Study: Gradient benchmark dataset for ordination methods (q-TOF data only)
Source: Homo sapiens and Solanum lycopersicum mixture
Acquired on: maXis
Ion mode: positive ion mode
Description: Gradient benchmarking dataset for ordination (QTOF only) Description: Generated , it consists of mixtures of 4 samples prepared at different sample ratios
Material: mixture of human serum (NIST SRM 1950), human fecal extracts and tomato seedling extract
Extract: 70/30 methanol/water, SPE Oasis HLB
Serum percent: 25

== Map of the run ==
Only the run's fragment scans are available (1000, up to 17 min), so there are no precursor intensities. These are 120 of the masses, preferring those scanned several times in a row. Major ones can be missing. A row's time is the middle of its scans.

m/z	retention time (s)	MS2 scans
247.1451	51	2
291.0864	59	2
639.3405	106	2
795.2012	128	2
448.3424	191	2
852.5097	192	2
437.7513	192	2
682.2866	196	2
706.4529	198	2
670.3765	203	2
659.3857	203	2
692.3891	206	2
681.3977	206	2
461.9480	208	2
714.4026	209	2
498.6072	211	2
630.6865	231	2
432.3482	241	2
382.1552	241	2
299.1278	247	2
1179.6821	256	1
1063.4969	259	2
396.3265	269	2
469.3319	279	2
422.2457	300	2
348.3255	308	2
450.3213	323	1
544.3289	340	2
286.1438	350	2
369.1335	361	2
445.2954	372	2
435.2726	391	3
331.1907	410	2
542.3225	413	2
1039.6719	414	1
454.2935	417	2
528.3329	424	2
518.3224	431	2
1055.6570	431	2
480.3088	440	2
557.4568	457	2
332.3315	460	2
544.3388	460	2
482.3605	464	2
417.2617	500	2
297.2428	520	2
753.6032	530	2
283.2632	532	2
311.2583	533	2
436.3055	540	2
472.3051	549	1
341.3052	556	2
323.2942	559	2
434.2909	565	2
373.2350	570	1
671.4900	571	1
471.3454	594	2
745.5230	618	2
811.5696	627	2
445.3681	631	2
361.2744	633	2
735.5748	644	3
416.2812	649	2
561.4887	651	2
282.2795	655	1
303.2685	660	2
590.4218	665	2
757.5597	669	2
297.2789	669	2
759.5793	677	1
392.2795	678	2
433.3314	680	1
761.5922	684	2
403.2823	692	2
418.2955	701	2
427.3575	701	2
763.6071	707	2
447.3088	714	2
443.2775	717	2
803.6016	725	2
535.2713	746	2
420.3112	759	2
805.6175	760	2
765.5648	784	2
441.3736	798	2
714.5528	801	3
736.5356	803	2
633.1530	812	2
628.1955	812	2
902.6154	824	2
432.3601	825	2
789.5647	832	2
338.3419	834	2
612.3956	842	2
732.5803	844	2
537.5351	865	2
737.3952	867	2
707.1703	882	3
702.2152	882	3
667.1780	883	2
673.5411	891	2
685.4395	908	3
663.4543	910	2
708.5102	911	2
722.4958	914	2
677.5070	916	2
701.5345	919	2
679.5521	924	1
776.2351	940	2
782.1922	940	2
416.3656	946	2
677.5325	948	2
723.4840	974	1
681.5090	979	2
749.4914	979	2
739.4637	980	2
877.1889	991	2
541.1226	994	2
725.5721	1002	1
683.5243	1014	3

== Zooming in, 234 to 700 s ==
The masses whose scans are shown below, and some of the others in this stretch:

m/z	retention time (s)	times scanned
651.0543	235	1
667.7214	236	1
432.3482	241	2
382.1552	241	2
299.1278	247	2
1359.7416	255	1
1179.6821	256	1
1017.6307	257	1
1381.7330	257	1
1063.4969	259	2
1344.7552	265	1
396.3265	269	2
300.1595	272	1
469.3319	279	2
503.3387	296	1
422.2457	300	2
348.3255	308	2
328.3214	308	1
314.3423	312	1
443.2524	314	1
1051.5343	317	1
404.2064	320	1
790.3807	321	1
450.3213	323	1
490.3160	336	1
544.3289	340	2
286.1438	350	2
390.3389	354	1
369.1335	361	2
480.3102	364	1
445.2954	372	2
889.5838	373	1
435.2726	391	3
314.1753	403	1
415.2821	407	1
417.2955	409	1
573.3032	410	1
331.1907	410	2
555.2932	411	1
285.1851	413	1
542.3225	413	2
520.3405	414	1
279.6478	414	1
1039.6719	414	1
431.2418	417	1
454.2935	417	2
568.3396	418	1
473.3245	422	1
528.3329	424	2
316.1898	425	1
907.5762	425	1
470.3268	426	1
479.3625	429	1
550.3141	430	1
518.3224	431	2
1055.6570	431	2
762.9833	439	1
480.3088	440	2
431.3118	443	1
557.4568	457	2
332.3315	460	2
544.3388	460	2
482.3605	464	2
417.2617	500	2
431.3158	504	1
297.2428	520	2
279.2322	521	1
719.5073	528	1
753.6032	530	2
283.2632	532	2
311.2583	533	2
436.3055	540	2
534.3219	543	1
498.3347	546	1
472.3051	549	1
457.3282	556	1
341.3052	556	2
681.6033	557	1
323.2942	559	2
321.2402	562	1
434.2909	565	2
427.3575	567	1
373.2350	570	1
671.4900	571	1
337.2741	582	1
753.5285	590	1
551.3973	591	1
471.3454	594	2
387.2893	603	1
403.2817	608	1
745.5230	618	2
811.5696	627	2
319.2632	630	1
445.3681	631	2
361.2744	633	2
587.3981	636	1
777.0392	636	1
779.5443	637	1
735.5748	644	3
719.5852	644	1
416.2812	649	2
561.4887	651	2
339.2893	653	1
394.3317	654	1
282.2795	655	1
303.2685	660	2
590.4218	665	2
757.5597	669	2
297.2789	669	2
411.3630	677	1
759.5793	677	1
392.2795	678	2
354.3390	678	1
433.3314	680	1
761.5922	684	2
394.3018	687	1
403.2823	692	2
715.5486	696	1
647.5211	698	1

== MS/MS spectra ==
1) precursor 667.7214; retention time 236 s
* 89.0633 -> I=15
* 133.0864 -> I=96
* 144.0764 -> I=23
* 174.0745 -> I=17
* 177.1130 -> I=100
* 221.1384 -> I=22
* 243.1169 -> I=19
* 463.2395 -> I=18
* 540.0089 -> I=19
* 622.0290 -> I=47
By mass alone: 144.0764 C5H10N3O2+, 133.0864 C6H13O3+.

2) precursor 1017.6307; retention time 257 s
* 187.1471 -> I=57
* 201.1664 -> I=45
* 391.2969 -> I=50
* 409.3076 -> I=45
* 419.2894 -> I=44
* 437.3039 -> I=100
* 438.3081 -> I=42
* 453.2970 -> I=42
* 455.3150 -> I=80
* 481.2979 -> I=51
Not annotated.

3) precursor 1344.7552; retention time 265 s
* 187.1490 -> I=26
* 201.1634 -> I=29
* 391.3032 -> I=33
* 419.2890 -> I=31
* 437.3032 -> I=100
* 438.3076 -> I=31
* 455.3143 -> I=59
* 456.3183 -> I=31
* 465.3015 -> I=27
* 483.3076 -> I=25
Ion formula probably C72H111O23+. The selected precursor is its M+1 isotope peak.

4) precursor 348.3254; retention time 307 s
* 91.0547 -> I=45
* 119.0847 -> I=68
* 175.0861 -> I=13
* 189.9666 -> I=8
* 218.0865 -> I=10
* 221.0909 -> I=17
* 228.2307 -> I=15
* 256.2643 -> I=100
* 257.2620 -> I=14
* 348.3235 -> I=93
Precursor loses C3H9NO2 to 257.2620. By mass alone: 91.0547 C7H7+.

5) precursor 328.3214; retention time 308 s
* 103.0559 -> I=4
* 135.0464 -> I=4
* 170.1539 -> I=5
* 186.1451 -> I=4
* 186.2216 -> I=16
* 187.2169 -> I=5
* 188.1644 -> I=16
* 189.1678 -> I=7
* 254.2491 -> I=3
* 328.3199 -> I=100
The ion is C20H42NO2+. A better scan would help confirm this. (p = 0.97).
Peak formulas, by exact mass: m/z 170.1539 C10H20NO+; m/z 186.2216 C12H28N+; m/z 188.1644 C10H22NO2+; m/z 254.2491 C16H32NO+ (C4H10O lost); m/z 328.3199 C20H42NO2+ (precursor)

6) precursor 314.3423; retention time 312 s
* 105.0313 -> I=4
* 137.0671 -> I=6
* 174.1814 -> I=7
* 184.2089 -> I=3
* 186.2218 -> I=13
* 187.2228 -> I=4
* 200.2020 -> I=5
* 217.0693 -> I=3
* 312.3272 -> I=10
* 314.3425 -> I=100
Ion formula probably C20H44NO+. A better scan would help confirm this.

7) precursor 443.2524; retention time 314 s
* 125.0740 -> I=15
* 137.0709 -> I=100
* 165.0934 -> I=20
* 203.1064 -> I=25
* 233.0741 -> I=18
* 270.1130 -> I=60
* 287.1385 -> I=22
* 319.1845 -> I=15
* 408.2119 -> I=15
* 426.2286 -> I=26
Ion formula probably C25H35N2O5+. A better scan would help confirm this. (p = 0.73).
Peak formulas, by exact mass: m/z 137.0709 C7H9N2O+; m/z 203.1064 C13H15O2+; m/z 270.1130 C16H16NO3+; m/z 287.1385 C16H19N2O3+; m/z 426.2286 C25H32NO5+ (NH3 lost)

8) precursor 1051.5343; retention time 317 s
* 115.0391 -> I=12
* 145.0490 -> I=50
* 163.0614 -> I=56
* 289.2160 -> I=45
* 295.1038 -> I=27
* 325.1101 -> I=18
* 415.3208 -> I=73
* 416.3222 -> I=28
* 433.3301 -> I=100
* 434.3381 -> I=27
Tentatively Gitonin, CC1CCC2(OC1)OC1CC3C4CCC5CC(OC6OC(CO)C(OC7OC(CO)C(O)C(OC8OCC(O)C(O)C8O)C7OC7OC(CO)C(O)C(O)C7O)C(O)C6O)C(O)CC5(C)C4CCC3(C)C1C2C or a related isomer (C50H82O23, [M+H]+). (p = 0.52). Likely class: Steroids and steroid derivatives.
Peak formulas, by exact mass: m/z 115.0391 C5H7O3+; m/z 145.0490 C6H9O4+; m/z 289.2160 C19H29O2+; m/z 295.1038 C11H19O9+; m/z 415.3208 C27H43O3+; m/z 433.3301 C27H45O4+; m/z 434.3381 C27H46O4+•
Candidates for C50H82O23 [M+H]+, with the chance of each: Gitonin, CC1CCC2(OC1)OC1CC3C4CCC5CC(OC6OC(CO)C(OC7OC(CO)C(O)C(OC8OCC(O)C(O)C8O)C7OC7OC(CO)C(O)C(O)C7O)C(O)C6O)C(O)CC5(C)C4CCC3(C)C1C2C (12%); none of these (88%)

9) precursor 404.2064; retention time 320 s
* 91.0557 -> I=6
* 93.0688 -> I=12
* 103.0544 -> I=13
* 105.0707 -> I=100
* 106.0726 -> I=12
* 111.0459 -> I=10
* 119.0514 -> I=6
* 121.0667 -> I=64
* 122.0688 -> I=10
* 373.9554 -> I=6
Ion formula probably C22H30NO6+. Another ion of the same compound would help confirm this. (p = 0.60).
Peak formulas, by exact mass: m/z 103.0544 C8H7+; m/z 105.0707 C8H9+

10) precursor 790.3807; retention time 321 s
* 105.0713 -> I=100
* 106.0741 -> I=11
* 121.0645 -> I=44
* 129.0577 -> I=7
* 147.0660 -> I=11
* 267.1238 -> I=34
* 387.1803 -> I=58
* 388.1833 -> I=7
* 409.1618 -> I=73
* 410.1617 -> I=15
The ion is C44H56NO12+. Another ion of the same compound would help confirm this.

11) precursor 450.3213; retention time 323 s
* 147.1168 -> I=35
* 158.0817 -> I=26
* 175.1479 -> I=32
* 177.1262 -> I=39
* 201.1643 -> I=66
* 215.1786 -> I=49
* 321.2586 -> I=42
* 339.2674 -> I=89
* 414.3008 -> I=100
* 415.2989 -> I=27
Tentatively Glycoursodeoxycholic acid, CC(CCC(=O)NCC(=O)O)C1CCC2C3C(O)CC4CC(O)CCC4(C)C3CCC12C (C26H43NO5, [M+H]+). (p = 0.67). Likely class: Steroids and steroid derivatives.
Peak formulas, by exact mass: m/z 147.1168 C11H15+; m/z 158.0817 C7H12NO3+; m/z 175.1479 C13H19+; m/z 201.1643 C15H21+; m/z 321.2586 C24H33+; m/z 339.2674 C24H35O+; m/z 414.3008 C26H40NO3+ (2 H2O lost)
Candidates for C26H43NO5 [M+H]+, with the chance of each: Glycoursodeoxycholic acid, CC(CCC(=O)NCC(=O)O)C1CCC2C3C(O)CC4CC(O)CCC4(C)C3CCC12C (67%); glycodeoxycholic acid, CC(CCC(=O)NCC(=O)O)C1CCC2C3CCC4CC(O)CCC4(C)C3CC(O)C12C (3%); none of these (30%)

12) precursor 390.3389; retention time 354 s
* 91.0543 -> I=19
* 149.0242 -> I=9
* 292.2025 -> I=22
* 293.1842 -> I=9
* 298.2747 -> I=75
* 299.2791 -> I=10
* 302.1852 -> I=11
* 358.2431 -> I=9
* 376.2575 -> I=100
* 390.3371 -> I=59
Ion formula probably C25H44NO2+. A better scan would help confirm this.

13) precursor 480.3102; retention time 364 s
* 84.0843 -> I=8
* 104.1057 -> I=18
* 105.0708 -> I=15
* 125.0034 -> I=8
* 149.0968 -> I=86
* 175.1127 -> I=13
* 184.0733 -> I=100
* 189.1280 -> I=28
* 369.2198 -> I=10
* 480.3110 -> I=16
lysophosphatidylcholine; LPC 15:1; C23H46NO7P; [M+H]+.
Peak formulas, by exact mass: m/z 105.0708 C8H9+; m/z 149.0968 C10H13O+; m/z 175.1127 C12H15O+; m/z 184.0733 C5H15NO4P+; m/z 189.1280 C13H17O+; m/z 369.2198 C20H34O4P+; m/z 480.3110 C23H47NO7P+ (precursor)

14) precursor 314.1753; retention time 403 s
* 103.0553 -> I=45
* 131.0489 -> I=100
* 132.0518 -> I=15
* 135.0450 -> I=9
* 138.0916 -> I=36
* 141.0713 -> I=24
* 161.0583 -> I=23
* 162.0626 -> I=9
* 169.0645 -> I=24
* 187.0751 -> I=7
The ion is C19H24NO3+. (p = 0.98). Likely class: Benzodioxoles. A better scan would help confirm this.
Peak formulas, by exact mass: m/z 103.0553 C8H7+; m/z 131.0489 C9H7O+; m/z 135.0450 C8H7O2+; m/z 138.0916 C8H12NO+; m/z 169.0645 C12H9O+; m/z 187.0751 C12H11O2+

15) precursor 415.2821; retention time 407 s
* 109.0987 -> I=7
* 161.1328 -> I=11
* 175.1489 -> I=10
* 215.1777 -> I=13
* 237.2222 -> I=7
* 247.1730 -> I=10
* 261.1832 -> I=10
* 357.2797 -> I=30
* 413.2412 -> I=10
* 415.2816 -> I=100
Likely formula C24H40O4 ([M+Na]+, ion C24H40NaO4+). (p = 1.00). Likely class: Steroids and steroid derivatives.
Peak formulas, by exact mass: m/z 161.1328 C12H17+; m/z 175.1489 C13H19+; m/z 237.2222 C16H29O+; m/z 261.1832 C15H26NaO2+; m/z 357.2797 C24H37O2+; m/z 415.2816 C24H40NaO4+ (precursor)
Candidates for C24H40O4 [M+Na]+, with the chance of each: Deoxycholic acid, CC(CCC(=O)O)C1CCC2C3CCC4CC(O)CCC4(C)C3CC(O)C12C (20%); CC(CCC(=O)O)C1CCC2C3CCC4CC(O)CCC4(C)C3C(O)CC12C (6%); ChenoDeoxyCholic acid, CC(CCC(=O)O)C1CCC2C3C(O)CC4CC(O)CCC4(C)C3CCC12C (6%); Isodeoxycholic acid, CC(CCC(=O)O)C1CCC2C3C(O)CC4CCCCC4(C)C3CC(O)C12C (5%); 11beta,12beta-Dihydroxy-5beta-cholan-24-oic Acid, CC(CCC(=O)O)C1CCC2C3CCC4CCCCC4(C)C3C(O)C(O)C12C (4%); none of these (59%)

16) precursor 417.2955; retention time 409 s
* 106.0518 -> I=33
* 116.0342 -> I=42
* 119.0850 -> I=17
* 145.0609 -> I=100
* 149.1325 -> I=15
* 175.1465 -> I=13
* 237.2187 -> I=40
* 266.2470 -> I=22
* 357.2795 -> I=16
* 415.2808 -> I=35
The ion is C21H41N2O6+. A better scan would help confirm this.

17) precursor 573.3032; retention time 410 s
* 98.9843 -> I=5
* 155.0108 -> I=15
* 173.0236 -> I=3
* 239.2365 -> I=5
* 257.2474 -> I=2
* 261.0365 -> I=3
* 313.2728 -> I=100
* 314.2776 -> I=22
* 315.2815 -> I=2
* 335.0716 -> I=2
Probably LPI 16:0, C25H49O12P, as [M+H]+. (p = 0.90).
Peak formulas, by exact mass: m/z 98.9843 H4O4P+; m/z 155.0108 C3H8O5P+; m/z 239.2365 C16H31O+; m/z 313.2728 C19H37O3+

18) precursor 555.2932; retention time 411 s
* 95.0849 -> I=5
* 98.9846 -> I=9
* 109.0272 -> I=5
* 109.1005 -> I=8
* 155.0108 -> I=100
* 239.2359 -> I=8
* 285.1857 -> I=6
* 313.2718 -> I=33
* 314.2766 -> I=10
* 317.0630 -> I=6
Tentatively the lipid LPI 16:0 (C25H49O12P, [M+H-H2O]+). (p = 0.59).
Peak formulas, by exact mass: m/z 95.0849 C7H11+; m/z 98.9846 H4O4P+; m/z 109.1005 C8H13+; m/z 155.0108 C3H8O5P+; m/z 285.1857 C19H25O2+; m/z 317.0630 C9H18O10P+

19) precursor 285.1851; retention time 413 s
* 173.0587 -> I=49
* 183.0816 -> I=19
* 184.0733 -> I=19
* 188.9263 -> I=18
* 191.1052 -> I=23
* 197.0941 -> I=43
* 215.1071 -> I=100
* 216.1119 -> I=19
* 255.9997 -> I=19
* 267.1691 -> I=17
The ion is C19H25O2+.

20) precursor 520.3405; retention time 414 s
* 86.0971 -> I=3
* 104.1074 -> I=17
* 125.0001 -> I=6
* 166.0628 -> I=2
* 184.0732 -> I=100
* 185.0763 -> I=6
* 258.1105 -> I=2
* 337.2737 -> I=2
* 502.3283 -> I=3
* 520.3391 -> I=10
LPC 18:2, C26H50NO7P, [M+H]+; lysophosphatidylcholine by its class-specific fragments. The chain is known only by its carbons and double bonds.
Peak formulas, by exact mass: m/z 104.1074 C5H14NO+; m/z 125.0001 C2H6O4P+; m/z 184.0732 C5H15NO4P+; m/z 520.3391 C26H51NO7P+ (precursor)

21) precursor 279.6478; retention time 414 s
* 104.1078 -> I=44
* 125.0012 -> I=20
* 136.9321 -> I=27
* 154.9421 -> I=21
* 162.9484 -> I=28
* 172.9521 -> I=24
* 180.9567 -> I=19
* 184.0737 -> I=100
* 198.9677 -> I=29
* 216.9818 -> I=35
Not annotated.

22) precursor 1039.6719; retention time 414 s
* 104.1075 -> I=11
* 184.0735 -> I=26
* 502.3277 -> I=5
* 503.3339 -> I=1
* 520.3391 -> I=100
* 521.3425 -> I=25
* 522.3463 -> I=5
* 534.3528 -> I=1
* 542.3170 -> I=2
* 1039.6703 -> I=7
Elutes with scan 20, and together they fit one molecule, C26H50NO7P, as [M+H]+ there and [2M+H]+ here. That would make the ion C52H101N2O14P2+.

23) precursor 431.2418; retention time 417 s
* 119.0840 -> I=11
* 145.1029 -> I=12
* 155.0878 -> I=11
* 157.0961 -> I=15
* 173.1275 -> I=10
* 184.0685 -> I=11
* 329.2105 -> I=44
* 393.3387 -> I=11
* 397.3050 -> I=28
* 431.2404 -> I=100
Ion formula probably C23H36NaO6+. A better scan would help confirm this.

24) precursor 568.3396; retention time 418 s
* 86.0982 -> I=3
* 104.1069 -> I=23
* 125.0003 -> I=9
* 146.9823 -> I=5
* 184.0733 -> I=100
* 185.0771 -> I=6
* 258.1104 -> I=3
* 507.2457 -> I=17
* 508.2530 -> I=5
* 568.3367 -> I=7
Tentatively the lipid LPC 22:6 (C30H50NO7P, [M+H]+). (p = 0.63).
Peak formulas, by exact mass: m/z 104.1069 C5H14NO+; m/z 125.0003 C2H6O4P+; m/z 184.0733 C5H15NO4P+; m/z 568.3367 C30H51NO7P+ (precursor)

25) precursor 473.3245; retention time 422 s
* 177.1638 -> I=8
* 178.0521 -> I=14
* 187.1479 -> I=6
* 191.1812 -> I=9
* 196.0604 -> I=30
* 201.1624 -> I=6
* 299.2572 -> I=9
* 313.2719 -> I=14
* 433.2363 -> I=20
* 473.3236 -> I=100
Not annotated.

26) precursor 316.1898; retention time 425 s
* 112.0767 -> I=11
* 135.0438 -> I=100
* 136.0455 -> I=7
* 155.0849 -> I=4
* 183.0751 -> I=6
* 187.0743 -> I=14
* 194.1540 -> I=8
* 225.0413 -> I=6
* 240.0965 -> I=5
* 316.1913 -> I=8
Likely formula C19H25NO3 ([M+H]+, ion C19H26NO3+). A better scan would help confirm this. (p = 0.71).
Peak formulas, by exact mass: m/z 112.0767 C6H10NO+; m/z 135.0438 C8H7O2+; m/z 194.1540 C12H20NO+; m/z 316.1913 C19H26NO3+ (precursor)

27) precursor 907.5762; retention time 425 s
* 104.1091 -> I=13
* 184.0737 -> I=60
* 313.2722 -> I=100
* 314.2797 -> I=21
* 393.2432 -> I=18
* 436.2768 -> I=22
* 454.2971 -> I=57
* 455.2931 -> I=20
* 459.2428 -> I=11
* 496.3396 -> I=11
The ion is C42H89N2O14P2+. (p = 0.99). Likely class: Glycerophospholipids.
Peak formulas, by exact mass: m/z 184.0737 C5H15NO4P+; m/z 454.2971 C28H40NO4+; m/z 496.3396 C24H51NO7P+

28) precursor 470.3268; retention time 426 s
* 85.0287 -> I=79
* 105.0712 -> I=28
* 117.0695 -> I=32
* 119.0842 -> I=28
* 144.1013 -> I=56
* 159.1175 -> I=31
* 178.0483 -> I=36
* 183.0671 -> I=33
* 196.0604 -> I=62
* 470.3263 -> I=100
The ion is C29H44NO4+. (p = 0.98).
Peak formulas, by exact mass: m/z 85.0287 C4H5O2+; m/z 117.0695 C9H9+; m/z 144.1013 C7H14NO2+; m/z 159.1175 C12H15+; m/z 183.0671 C12H9NO+•; m/z 196.0604 C9H10NO4+; m/z 470.3263 C29H44NO4+ (precursor)

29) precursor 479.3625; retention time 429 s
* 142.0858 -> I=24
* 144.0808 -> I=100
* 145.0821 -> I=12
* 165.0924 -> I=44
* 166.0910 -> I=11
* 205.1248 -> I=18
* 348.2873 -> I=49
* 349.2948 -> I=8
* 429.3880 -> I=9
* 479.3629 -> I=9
By mass alone: 144.0808 C10H10N+.

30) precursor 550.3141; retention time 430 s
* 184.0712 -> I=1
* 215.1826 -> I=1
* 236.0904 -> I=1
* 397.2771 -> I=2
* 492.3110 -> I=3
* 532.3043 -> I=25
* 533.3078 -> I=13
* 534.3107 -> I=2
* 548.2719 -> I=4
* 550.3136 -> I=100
Likely formula C31H45NO6 ([M+Na]+, ion C31H45NNaO6+). (p = 0.91). Likely class: Steroids and steroid derivatives. A better scan would help confirm this.
Peak formulas, by exact mass: m/z 236.0904 C10H15NNaO4+; m/z 532.3043 C31H43NNaO5+ (H2O lost); m/z 550.3136 C31H45NNaO6+ (precursor)
Candidates for C31H45NO6 [M+Na]+, with the chance of each: CC(CCC(=O)Nc1ccc(O)c(C(=O)O)c1)C1CCC2C3C(O)CC4CC(O)CCC4(C)C3CCC12C (10%); CC(CCC(=O)Nc1ccc(O)c(C(=O)O)c1)C1CCC2C3CCC4CC(O)CCC4(C)C3CC(O)C12C (in silico) (10%); CC(CCC(=O)c1ccc(O)c(C(=O)O)c1N)C1CCC2C3C(O)CC4CC(O)CCC4(C)C3CCC12C (3%); none of these (77%)

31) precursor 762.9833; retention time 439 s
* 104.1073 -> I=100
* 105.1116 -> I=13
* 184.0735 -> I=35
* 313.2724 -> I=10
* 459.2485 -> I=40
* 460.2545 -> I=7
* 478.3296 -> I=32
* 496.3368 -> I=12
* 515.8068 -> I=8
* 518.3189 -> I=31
By mass alone: 104.1073 C5H14NO+.

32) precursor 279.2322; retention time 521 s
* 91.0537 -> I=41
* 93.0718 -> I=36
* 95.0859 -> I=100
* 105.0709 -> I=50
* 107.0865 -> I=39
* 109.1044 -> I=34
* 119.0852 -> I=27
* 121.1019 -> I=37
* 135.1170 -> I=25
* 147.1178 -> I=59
The ion is C18H31O2+. (p = 0.99).
Peak formulas, by exact mass: m/z 91.0537 C7H7+; m/z 95.0859 C7H11+; m/z 105.0709 C8H9+; m/z 107.0865 C8H11+; m/z 119.0852 C9H11+; m/z 121.1019 C9H13+; m/z 135.1170 C10H15+; m/z 147.1178 C11H15+

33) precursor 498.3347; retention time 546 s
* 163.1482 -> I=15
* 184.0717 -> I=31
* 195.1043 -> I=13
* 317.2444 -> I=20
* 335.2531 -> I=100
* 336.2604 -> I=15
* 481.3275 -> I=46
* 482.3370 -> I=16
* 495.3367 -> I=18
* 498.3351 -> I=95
By mass alone: 163.1482 C12H19+.

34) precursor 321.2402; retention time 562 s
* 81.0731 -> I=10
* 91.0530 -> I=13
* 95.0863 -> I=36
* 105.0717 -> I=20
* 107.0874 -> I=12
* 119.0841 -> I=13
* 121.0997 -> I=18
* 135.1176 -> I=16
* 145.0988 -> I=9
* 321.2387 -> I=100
The ion is C18H34NaO3+. (p = 0.90).
Peak formulas, by exact mass: m/z 95.0863 C7H11+; m/z 135.1176 C10H15+; m/z 321.2387 C18H34NaO3+ (precursor)
Candidates for C18H34O3 [M+Na]+, with the chance of each: rosaprostol, CCCCCCC1CCC(O)C1CCCCCCC(=O)O (6%); none of these (94%)

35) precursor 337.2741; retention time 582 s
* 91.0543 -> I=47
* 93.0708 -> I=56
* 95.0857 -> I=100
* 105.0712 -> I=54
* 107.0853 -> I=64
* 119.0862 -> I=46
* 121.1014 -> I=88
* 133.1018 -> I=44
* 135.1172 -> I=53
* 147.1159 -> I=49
The ion is C21H37O3+. (p = 1.00).
Peak formulas, by exact mass: m/z 91.0543 C7H7+; m/z 93.0708 C7H9+; m/z 95.0857 C7H11+; m/z 107.0853 C8H11+; m/z 119.0862 C9H11+; m/z 121.1014 C9H13+; m/z 133.1018 C10H13+; m/z 135.1172 C10H15+

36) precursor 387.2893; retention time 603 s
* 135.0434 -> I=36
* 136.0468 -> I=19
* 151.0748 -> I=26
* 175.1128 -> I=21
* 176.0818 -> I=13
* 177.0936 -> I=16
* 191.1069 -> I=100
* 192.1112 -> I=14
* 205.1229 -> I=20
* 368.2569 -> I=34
The ion is C25H39O3+. Another ion of the same compound would help confirm this. (p = 0.92).
Peak formulas, by exact mass: m/z 135.0434 C8H7O2+; m/z 151.0748 C9H11O2+; m/z 175.1128 C12H15O+; m/z 191.1069 C12H15O2+; m/z 205.1229 C13H17O2+

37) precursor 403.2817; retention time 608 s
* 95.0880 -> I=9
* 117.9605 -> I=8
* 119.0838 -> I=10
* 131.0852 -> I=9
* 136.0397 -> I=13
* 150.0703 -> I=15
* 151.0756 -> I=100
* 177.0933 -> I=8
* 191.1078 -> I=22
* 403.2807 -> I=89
The ion is C23H40NaO4+. Another ion of the same compound would help confirm this. (p = 0.90).
Peak formulas, by exact mass: m/z 131.0852 C10H11+; m/z 151.0756 C9H11O2+; m/z 191.1078 C12H15O2+; m/z 403.2807 C23H40NaO4+ (precursor)

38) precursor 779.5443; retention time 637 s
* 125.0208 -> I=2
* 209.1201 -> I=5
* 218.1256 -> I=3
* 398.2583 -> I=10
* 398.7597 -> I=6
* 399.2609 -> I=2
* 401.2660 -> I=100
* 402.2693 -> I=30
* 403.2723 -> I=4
Ion formula probably C46H76NaO8+. Another ion of the same compound would help confirm this. (p = 0.64).
Peak formulas, by exact mass: m/z 401.2660 C23H38NaO4+

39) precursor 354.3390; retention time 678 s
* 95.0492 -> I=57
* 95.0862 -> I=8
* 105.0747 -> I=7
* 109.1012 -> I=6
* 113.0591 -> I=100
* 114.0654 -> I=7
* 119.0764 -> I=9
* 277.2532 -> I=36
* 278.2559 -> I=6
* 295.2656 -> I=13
Likely formula C22H44NO2 ([M]+, ion C22H44NO2+). (p = 0.78).
Peak formulas, by exact mass: m/z 95.0492 C6H7O+; m/z 95.0862 C7H11+; m/z 109.1012 C8H13+; m/z 113.0591 C6H9O2+; m/z 277.2532 C19H33O+
Candidates for C22H44NO2 [M]+, with the chance of each: CCCCCCCCCCCCCC=CC(=O)CC(O)C[N+](C)(C)C (in silico) (14%); none of these (86%)

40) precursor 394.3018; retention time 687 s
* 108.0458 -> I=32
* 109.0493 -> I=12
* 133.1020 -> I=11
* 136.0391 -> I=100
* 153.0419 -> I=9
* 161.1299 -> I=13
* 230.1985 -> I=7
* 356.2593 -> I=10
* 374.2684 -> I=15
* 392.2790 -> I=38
By mass alone: 133.1020 C10H13+.

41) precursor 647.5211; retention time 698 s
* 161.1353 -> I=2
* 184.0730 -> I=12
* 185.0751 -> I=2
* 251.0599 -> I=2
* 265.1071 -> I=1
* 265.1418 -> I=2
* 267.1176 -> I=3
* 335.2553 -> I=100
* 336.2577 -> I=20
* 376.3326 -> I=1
The ion is C38H72NaO6+. (p = 0.94).
Peak formulas, by exact mass: m/z 335.2553 C19H36NaO3+

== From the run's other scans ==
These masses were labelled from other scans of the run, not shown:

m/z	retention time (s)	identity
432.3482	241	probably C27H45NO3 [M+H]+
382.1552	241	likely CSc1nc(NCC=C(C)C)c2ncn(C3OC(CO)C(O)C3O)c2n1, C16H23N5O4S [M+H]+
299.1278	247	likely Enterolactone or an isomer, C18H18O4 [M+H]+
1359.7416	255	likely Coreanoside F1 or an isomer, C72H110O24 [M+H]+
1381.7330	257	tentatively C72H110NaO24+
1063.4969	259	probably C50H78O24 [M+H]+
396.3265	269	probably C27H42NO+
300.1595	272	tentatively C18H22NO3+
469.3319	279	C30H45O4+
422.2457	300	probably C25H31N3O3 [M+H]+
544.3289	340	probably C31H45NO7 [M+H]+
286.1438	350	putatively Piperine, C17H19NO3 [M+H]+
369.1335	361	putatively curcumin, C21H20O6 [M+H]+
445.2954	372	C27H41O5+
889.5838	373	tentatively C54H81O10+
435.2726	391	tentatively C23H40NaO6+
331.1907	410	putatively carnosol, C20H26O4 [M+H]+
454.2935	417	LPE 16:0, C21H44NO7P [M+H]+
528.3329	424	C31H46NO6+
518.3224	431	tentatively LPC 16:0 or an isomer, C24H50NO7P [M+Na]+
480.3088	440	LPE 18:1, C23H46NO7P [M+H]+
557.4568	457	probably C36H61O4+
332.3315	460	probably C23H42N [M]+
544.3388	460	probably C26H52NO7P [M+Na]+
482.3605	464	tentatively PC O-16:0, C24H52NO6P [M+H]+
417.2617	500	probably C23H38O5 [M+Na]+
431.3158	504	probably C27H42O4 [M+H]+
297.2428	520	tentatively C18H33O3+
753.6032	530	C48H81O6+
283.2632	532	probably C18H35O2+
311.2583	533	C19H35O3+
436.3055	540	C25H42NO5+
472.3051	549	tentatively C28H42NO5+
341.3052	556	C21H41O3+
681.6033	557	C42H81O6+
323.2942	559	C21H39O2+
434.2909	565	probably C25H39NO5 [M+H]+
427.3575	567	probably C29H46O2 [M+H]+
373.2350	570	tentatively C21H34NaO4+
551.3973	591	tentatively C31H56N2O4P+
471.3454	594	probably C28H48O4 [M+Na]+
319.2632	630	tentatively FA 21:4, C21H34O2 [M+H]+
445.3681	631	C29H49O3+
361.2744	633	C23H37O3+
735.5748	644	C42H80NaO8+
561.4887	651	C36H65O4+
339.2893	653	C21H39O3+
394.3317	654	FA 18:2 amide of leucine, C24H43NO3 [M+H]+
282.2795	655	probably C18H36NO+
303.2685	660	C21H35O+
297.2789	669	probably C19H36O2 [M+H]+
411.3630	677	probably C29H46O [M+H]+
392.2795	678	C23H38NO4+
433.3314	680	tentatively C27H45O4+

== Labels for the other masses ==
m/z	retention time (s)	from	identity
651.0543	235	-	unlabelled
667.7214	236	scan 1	unlabelled
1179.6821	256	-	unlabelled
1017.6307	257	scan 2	unlabelled
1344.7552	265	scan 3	perhaps an isotope peak of C72H111O23+
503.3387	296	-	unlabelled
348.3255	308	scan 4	unlabelled
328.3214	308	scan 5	probably C20H42NO2+
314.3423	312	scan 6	tentatively C20H44NO+
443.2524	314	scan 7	tentatively C25H35N2O5+
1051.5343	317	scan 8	tentatively Gitonin or an isomer, C50H82O23 [M+H]+
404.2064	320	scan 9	tentatively C22H30NO6+
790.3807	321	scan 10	probably C44H56NO12+
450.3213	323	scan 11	tentatively Glycoursodeoxycholic acid, C26H43NO5 [M+H]+
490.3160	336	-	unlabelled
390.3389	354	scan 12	tentatively C25H44NO2+
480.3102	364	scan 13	LPC 15:1, C23H46NO7P [M+H]+
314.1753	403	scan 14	probably C19H24NO3+
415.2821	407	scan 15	probably C24H40O4 [M+Na]+
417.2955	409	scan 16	probably C21H41N2O6+
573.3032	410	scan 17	likely LPI 16:0, C25H49O12P [M+H]+
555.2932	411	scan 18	tentatively LPI 16:0, C25H49O12P [M+H-H2O]+
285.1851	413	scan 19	probably C19H25O2+
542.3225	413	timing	probably [M+Na]+ of the molecule that gives 520.3405 (LPC 18:2)
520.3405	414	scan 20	LPC 18:2, C26H50NO7P [M+H]+
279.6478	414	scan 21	unlabelled
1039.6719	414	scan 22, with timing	probably [2M+H]+ of the molecule that gives 520.3405 (LPC 18:2)
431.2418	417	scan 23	tentatively C23H36NaO6+
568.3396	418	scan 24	tentatively LPC 22:6, C30H50NO7P [M+H]+
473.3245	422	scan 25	unlabelled
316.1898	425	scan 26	probably C19H25NO3 [M+H]+
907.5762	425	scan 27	C42H89N2O14P2+
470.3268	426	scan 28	C29H44NO4+
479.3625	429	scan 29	unlabelled
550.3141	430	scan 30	probably C31H45NO6 [M+Na]+
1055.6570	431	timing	probably [2M+H]+ of the molecule that gives 550.3141 (C31H45NO6)
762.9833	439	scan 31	unlabelled
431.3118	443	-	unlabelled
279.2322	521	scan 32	C18H31O2+
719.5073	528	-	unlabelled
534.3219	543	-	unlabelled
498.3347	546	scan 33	unlabelled
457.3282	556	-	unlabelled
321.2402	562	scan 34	C18H34NaO3+
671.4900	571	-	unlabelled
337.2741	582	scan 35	C21H37O3+
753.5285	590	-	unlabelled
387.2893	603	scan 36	probably C25H39O3+
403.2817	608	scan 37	probably C23H40NaO4+
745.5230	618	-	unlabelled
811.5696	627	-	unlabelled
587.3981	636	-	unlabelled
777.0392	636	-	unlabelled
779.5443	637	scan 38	tentatively C46H76NaO8+
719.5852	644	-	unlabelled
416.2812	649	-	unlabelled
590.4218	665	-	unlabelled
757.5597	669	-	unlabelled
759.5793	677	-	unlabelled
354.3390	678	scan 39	probably C22H44NO2 [M]+
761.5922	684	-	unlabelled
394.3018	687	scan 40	unlabelled
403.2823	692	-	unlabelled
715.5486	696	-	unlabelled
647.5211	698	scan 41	C38H72NaO6+

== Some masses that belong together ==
- At 414 s, 3 masses probably come from one molecule, LPC 18:2 (C26H50NO7P): 520.3405 [M+H]+, 542.3225 [M+Na]+ and 1039.6719 [2M+H]+.
- At 430 s, 2 masses probably come from one molecule, C31H45NO6: 550.3141 [M+Na]+ and 1055.6570 [2M+H]+.